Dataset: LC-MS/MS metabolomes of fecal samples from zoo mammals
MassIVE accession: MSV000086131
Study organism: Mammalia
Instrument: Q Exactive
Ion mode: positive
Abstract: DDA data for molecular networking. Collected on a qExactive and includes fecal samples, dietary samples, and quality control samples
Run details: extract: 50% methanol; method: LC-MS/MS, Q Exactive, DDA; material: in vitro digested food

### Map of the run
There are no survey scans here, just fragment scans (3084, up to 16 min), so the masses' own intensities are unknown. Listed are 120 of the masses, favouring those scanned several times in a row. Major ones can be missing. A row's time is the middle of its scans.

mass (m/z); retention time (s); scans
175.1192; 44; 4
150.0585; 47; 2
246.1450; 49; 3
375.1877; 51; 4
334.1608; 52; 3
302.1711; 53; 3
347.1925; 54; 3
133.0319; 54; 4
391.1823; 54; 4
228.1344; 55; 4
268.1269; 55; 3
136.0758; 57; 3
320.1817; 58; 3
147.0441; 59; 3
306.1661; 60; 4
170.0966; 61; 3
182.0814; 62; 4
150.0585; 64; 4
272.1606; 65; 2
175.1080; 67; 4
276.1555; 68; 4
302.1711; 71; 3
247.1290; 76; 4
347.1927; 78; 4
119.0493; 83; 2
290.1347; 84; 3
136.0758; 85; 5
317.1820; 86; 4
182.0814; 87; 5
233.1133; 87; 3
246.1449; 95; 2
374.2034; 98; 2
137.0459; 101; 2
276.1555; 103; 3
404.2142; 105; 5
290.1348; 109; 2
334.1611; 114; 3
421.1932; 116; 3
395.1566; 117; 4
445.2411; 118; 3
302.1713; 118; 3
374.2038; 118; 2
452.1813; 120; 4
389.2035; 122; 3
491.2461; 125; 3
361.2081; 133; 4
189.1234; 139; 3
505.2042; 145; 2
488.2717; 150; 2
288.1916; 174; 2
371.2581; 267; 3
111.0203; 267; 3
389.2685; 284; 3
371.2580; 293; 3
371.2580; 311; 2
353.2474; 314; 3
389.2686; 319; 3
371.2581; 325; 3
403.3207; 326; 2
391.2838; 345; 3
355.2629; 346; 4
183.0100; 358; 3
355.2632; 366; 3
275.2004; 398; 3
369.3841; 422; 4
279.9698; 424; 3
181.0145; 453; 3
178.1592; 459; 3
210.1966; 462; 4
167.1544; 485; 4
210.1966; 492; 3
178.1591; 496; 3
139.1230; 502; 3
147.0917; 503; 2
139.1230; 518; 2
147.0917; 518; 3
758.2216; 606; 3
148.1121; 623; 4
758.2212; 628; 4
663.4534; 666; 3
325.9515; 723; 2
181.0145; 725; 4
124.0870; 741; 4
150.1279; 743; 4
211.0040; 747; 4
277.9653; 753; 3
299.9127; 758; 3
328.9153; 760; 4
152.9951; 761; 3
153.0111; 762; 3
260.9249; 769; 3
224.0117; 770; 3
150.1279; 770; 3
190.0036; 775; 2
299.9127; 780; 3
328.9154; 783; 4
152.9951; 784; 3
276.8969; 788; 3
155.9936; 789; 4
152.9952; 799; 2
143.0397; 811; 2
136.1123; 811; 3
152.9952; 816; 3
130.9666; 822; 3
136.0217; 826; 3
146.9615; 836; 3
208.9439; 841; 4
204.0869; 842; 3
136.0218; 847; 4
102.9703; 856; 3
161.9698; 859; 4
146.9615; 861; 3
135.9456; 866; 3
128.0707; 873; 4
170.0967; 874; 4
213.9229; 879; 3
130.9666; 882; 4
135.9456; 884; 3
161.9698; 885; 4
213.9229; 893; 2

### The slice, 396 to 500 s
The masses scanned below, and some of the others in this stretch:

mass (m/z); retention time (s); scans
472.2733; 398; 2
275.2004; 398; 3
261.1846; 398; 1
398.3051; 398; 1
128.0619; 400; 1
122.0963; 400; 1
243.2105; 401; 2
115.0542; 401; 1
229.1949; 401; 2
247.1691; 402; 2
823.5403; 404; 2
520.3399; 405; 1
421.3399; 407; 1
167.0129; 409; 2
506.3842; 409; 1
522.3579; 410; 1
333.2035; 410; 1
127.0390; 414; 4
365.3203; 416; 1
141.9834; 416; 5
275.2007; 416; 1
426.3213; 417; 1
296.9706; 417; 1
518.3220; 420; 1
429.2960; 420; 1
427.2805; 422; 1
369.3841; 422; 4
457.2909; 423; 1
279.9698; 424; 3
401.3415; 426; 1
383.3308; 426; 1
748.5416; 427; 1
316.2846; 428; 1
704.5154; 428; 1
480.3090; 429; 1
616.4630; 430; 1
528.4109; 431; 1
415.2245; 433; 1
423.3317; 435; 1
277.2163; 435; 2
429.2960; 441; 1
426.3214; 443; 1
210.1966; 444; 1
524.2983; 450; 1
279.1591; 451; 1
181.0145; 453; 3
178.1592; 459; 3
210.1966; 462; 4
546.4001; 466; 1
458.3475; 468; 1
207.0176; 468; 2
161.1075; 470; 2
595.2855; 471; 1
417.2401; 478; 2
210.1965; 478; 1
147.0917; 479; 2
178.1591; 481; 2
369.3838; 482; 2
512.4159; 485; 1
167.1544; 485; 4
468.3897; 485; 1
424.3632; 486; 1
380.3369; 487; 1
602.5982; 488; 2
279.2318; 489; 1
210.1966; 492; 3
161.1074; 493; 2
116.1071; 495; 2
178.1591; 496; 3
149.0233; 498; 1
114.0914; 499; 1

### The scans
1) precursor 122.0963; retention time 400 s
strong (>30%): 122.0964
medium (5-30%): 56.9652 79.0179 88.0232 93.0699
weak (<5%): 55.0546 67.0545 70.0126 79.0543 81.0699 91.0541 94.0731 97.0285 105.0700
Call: Composition C8H12N+; not identified further.

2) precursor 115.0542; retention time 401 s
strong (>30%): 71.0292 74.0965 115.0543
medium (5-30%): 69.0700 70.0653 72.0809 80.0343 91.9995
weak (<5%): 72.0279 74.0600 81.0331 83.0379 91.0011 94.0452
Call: No annotation.

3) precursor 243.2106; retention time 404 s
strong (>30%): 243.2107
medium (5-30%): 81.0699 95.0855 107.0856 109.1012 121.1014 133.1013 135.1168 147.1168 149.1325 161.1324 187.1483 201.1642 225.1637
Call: Composition C18H27+; not identified further.
Peak formulas, by exact mass:
- 81.0699 C6H9+
- 95.0855 C7H11+
- 107.0856 C8H11+
- 109.1012 C8H13+
- 121.1014 C9H13+
- 133.1013 C10H13+
- 135.1168 C10H15+
- 147.1168 C11H15+
- 149.1325 C11H17+
- 161.1324 C12H17+
- 187.1483 C14H19+
- 201.1642 C15H21+
- 243.2107 C18H27+ precursor

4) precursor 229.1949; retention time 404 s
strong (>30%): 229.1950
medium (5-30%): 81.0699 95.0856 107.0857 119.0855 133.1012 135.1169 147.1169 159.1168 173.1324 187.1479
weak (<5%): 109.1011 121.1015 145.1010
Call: Composition C17H25+; not identified further.
Peak formulas, by exact mass:
- 81.0699 C6H9+
- 95.0856 C7H11+
- 107.0857 C8H11+
- 109.1011 C8H13+
- 119.0855 C9H11+
- 121.1015 C9H13+
- 133.1012 C10H13+
- 135.1169 C10H15+
- 145.1010 C11H13+
- 147.1169 C11H15+
- 159.1168 C12H15+
- 173.1324 C13H17+
- 187.1479 C14H19+
- 229.1950 C17H25+ precursor

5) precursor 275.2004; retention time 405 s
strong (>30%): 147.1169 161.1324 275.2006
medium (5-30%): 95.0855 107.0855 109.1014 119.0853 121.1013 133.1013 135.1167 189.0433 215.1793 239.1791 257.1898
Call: Composition C18H27O2+; not identified further. Likely class: Fatty Acyls.
Peak formulas, by exact mass:
- 95.0855 C7H11+
- 107.0855 C8H11+
- 109.1014 C8H13+
- 119.0853 C9H11+
- 121.1013 C9H13+
- 133.1013 C10H13+
- 135.1167 C10H15+
- 147.1169 C11H15+
- 161.1324 C12H17+
- 215.1793 C16H23+
- 239.1791 C18H23+
- 257.1898 C18H25O+
- 275.2006 C18H27O2+ precursor

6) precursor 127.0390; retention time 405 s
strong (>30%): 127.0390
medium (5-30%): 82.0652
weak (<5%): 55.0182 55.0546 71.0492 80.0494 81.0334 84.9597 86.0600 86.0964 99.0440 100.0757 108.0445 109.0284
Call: Composition C6H7O3+; not identified further.

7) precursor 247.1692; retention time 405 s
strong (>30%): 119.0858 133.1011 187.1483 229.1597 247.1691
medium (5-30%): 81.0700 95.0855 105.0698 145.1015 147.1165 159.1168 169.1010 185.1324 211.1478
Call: Composition C16H23O2+; not identified further.
Peak formulas, by exact mass:
- 81.0700 C6H9+
- 95.0855 C7H11+
- 105.0698 C8H9+
- 119.0858 C9H11+
- 133.1011 C10H13+
- 145.1015 C11H13+
- 147.1165 C11H15+
- 159.1168 C12H15+
- 169.1010 C13H13+
- 185.1324 C14H17+
- 187.1483 C14H19+
- 211.1478 C16H19+
- 229.1597 C16H21O+
- 247.1691 C16H23O2+ precursor

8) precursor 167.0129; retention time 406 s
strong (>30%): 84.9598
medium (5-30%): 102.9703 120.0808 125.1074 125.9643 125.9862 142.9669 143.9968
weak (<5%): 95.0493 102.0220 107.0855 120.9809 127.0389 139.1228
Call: Likely inorganic or metal-containing ion. A better scan would help confirm this.

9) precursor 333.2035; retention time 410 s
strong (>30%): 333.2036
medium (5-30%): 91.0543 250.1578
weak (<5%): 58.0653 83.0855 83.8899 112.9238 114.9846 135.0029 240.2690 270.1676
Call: Composition C18H30NaO4+; not identified further. This ion alone may not settle the call.

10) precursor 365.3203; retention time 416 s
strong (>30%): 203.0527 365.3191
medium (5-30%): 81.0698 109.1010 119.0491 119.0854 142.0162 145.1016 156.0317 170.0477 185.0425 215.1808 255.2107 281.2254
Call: Tentative composition C27H41+. A better scan would help confirm this.

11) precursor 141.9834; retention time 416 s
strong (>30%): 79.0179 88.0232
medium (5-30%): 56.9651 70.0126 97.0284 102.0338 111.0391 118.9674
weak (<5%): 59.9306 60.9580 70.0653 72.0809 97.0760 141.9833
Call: Likely inorganic or metal-containing ion. A better scan would help confirm this.

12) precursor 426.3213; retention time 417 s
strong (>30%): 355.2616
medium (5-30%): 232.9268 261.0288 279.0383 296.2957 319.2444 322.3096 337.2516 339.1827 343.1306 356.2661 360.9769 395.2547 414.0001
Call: Composition C24H44NO5+; not identified further.

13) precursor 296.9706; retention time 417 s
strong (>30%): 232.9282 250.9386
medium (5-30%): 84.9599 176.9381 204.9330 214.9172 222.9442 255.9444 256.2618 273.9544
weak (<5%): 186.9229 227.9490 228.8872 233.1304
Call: Likely inorganic or metal-containing ion.

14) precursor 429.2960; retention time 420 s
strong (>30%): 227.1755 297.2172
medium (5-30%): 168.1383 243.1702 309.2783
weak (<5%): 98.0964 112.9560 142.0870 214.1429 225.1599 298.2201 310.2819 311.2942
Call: Ranked ion formulas (unconfirmed): C22H41N2O6+, score 0.73. If right, neutral C22H40N2O6, [M+H]+. Assuming C22H41N2O6+: peaks explained: 311.2942 C20H39O2+, 309.2783 C20H37O2+, 297.2172 C16H29N2O3+, 243.1702 C12H23N2O3+, 227.1755 C12H23N2O2+, 168.1383 C10H18NO+.

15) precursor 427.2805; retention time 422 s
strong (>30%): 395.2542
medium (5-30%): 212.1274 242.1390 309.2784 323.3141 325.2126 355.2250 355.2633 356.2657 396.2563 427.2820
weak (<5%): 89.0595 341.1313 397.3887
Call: Precursor loses CH4O to 395.2542. Ranked ion formulas (unconfirmed): C22H39N2O6+, score 0.29.

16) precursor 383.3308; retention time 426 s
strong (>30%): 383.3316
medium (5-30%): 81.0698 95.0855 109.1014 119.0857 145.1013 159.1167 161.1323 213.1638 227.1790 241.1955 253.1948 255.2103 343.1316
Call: Composition C27H43O+; not identified further. Likely class: Steroids and steroid derivatives.
Peak formulas, by exact mass:
- 81.0698 C6H9+
- 95.0855 C7H11+
- 109.1014 C8H13+
- 119.0857 C9H11+
- 145.1013 C11H13+
- 159.1167 C12H15+
- 161.1323 C12H17+
- 213.1638 C16H21+
- 227.1790 C17H23+
- 241.1955 C18H25+
- 253.1948 C19H25+
- 255.2103 C19H27+
- 383.3316 C27H43O+ precursor

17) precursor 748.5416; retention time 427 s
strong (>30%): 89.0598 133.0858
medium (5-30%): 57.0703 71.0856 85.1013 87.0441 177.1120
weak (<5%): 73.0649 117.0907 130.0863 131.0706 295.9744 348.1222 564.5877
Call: [M+NH4]+ of C36H74O14; a weak lead is CCCCCCCCCCOCCOCCOCCOCCOCCOCCOCCOCCOCCOCCOCCOCCOCCO or something close to it. Likely class: Organooxygen compounds.
Peak formulas, by exact mass:
- 57.0703 C4H9+
- 71.0856 C5H11+
- 73.0649 C4H9O+
- 85.1013 C6H13+
- 87.0441 C4H7O2+
- 89.0598 C4H9O2+
- 133.0858 C6H13O3+
- 177.1120 C8H17O4+

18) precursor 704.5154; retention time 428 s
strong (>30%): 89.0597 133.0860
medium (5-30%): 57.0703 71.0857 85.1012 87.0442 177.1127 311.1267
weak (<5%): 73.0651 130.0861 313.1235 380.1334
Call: [M+NH4]+ of C34H70O13; a weak lead is CCCCCCCCCCOCCOCCOCCOCCOCCOCCOCCOCCOCCOCCOCCOCCO or something close to it. Likely class: Organooxygen compounds.
Peak formulas, by exact mass:
- 57.0703 C4H9+
- 71.0857 C5H11+
- 85.1012 C6H13+
- 87.0442 C4H7O2+
- 89.0597 C4H9O2+
- 133.0860 C6H13O3+
- 177.1127 C8H17O4+

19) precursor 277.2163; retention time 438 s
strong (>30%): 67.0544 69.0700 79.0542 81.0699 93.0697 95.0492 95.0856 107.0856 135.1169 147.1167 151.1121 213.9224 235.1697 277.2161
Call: Composition C18H29O2+; not identified further.
Peak formulas, by exact mass:
- 67.0544 C5H7+
- 69.0700 C5H9+
- 79.0542 C6H7+
- 81.0699 C6H9+
- 93.0697 C7H9+
- 95.0492 C6H7O+
- 95.0856 C7H11+
- 107.0856 C8H11+
- 135.1169 C10H15+
- 147.1167 C11H15+
- 151.1121 C10H15O+
- 235.1697 C15H23O2+
- 277.2161 C18H29O2+ precursor

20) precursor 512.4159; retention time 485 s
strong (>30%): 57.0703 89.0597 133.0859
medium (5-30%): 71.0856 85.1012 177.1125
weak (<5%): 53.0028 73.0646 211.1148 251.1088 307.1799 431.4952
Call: [M+NH4]+ of C26H54O8; a weak lead is Dodecylheptaglycol, CCCCCCCCCCCCOCCOCCOCCOCCOCCOCCOCCO or something close to it. Likely class: Organooxygen compounds.
Peak formulas, by exact mass:
- 53.0028 C3HO+
- 57.0703 C4H9+
- 71.0856 C5H11+
- 85.1012 C6H13+
- 89.0597 C4H9O2+
- 133.0859 C6H13O3+
- 177.1125 C8H17O4+

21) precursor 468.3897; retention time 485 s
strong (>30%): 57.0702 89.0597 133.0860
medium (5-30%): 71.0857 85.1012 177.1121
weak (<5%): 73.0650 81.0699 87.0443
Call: [M+NH4]+ of C24H50O7; a weak lead is Hexaethylene glycol monododecyl ether, CCCCCCCCCCCCOCCOCCOCCOCCOCCOCCO or something close to it. Likely class: Organooxygen compounds.
Peak formulas, by exact mass:
- 57.0702 C4H9+
- 71.0857 C5H11+
- 85.1012 C6H13+

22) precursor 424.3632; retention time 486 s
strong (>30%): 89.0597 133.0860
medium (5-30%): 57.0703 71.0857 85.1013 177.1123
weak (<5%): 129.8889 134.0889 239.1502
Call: [M+NH4]+ of C22H46O6; a weak lead is Laureth-5, CCCCCCCCCCCCOCCOCCOCCOCCOCCO or something close to it. Likely class: Organooxygen compounds.
Peak formulas, by exact mass:
- 57.0703 C4H9+
- 71.0857 C5H11+
- 85.1013 C6H13+

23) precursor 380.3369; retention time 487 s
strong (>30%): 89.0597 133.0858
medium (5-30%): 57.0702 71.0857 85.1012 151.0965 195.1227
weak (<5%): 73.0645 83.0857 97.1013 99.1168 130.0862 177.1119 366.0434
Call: [M+NH4]+ of C20H42O5; probably 3,6,9,12-Tetraoxatetracosan-1-ol, CCCCCCCCCCCCOCCOCCOCCOCCO or a near isomer. Likely class: Organooxygen compounds.
Peak formulas, by exact mass:
- 57.0702 C4H9+
- 71.0857 C5H11+
- 85.1012 C6H13+
- 151.0965 C6H15O4+
- 195.1227 C8H19O5+

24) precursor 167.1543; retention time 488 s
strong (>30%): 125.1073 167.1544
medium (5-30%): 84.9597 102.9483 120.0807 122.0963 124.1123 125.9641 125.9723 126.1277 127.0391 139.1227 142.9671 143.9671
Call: Composition C10H19N2+; not identified further.
Peak formulas, by exact mass:
- 122.0963 C8H12N+
- 124.1123 C8H14N+
- 125.1073 C7H13N2+
- 126.1277 C8H16N+
- 139.1227 C8H15N2+
- 167.1544 C10H19N2+ precursor

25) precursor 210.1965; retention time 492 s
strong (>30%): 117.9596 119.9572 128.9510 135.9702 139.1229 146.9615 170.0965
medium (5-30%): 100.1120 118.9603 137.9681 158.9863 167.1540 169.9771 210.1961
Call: Tentative composition C12H24N3+. This spectrum alone may not be enough to confirm it. Some main peaks are unassigned, so the spectrum may be mixed.

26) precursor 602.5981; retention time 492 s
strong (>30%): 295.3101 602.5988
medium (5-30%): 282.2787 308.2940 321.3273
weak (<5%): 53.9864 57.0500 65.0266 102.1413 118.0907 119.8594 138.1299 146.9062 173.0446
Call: Low-mass fragments fit 173.0446 C7H9O5+. Ranked ion formulas (unconfirmed): C39H76N3O+, score 0.13.

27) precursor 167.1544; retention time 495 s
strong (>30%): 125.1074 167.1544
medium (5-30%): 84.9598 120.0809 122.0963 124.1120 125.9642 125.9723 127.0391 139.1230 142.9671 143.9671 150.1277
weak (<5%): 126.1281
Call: Composition C10H19N2+; not identified further.
Peak formulas, by exact mass:
- 122.0963 C8H12N+
- 124.1120 C8H14N+
- 125.1074 C7H13N2+
- 126.1281 C8H16N+
- 139.1230 C8H15N2+
- 150.1277 C10H16N+
- 167.1544 C10H19N2+ precursor

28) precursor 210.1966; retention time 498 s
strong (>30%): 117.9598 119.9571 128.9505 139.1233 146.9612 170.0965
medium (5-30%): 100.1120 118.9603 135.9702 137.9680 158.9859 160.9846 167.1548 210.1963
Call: Tentative composition C12H24N3+. This spectrum alone may not be enough to confirm it. Some main peaks are unassigned, so the spectrum may be mixed.

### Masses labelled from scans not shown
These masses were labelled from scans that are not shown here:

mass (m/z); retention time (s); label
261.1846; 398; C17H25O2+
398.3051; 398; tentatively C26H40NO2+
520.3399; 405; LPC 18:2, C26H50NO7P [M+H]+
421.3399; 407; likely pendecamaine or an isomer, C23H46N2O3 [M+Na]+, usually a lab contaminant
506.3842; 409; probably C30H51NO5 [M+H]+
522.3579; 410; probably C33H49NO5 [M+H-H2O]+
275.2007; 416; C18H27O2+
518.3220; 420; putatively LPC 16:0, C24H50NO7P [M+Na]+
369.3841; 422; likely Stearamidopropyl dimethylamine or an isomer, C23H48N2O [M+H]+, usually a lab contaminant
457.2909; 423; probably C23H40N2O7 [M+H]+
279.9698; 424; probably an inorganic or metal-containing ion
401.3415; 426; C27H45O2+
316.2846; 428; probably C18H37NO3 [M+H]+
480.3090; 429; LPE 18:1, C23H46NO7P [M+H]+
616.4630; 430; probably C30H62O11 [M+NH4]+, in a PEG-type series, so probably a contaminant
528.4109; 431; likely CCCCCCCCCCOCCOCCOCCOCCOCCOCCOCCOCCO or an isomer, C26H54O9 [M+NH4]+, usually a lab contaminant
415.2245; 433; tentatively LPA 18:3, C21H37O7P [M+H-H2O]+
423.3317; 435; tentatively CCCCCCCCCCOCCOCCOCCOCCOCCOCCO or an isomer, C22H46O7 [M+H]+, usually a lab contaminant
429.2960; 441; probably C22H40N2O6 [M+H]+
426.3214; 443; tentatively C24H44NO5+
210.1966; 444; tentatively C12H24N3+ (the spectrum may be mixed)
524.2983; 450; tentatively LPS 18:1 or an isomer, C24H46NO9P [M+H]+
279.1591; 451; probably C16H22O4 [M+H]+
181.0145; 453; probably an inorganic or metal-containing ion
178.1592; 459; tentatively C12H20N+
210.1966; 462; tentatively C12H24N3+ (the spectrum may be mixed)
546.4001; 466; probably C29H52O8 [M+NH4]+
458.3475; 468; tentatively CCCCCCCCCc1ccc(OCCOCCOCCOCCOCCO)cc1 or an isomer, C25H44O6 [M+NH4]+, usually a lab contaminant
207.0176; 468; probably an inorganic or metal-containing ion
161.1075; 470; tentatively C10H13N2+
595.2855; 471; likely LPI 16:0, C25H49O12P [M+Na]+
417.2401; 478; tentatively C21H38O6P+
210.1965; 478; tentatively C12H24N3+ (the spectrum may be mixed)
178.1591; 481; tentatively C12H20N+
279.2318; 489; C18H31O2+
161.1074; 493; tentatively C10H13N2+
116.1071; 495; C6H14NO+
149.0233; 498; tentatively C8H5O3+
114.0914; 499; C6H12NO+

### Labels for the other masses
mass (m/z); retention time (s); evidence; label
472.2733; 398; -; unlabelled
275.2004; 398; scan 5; C18H27O2+
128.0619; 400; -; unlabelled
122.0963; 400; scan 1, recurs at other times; probably C8H12N+ (perhaps background, or a peak's tail)
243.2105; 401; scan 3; C18H27+
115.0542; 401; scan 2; unlabelled
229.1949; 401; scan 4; C17H25+
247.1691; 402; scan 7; C16H23O2+
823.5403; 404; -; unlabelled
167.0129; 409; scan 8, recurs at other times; probably an inorganic or metal-containing ion (perhaps background, or a peak's tail)
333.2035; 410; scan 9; probably C18H30NaO4+
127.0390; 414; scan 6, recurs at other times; probably C6H7O3+ (perhaps background, or a peak's tail)
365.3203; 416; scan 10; tentatively C27H41+
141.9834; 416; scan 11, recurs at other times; probably an inorganic or metal-containing ion (perhaps background, or a peak's tail)
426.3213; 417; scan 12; probably C24H44NO5+
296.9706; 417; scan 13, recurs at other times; probably an inorganic or metal-containing ion (perhaps background, or a peak's tail)
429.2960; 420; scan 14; unlabelled
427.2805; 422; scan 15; unlabelled
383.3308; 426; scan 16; C27H43O+
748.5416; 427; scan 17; tentatively CCCCCCCCCCOCCOCCOCCOCCOCCOCCOCCOCCOCCOCCOCCOCCOCCO or an isomer, C36H74O14 [M+NH4]+, usually a lab contaminant
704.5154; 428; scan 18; tentatively CCCCCCCCCCOCCOCCOCCOCCOCCOCCOCCOCCOCCOCCOCCOCCO or an isomer, C34H70O13 [M+NH4]+, usually a lab contaminant
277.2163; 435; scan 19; C18H29O2+
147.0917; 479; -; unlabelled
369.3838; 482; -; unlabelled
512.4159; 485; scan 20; tentatively Dodecylheptaglycol or an isomer, C26H54O8 [M+NH4]+, usually a lab contaminant
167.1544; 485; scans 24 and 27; C10H19N2+
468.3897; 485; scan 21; tentatively Hexaethylene glycol monododecyl ether or an isomer, C24H50O7 [M+NH4]+, usually a lab contaminant
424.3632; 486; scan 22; tentatively Laureth-5 or an isomer, C22H46O6 [M+NH4]+, usually a lab contaminant
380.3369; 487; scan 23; likely 3,6,9,12-Tetraoxatetracosan-1-ol or an isomer, C20H42O5 [M+NH4]+, usually a lab contaminant
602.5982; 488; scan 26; unlabelled
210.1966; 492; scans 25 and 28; tentatively C12H24N3+ (the spectrum may be mixed)
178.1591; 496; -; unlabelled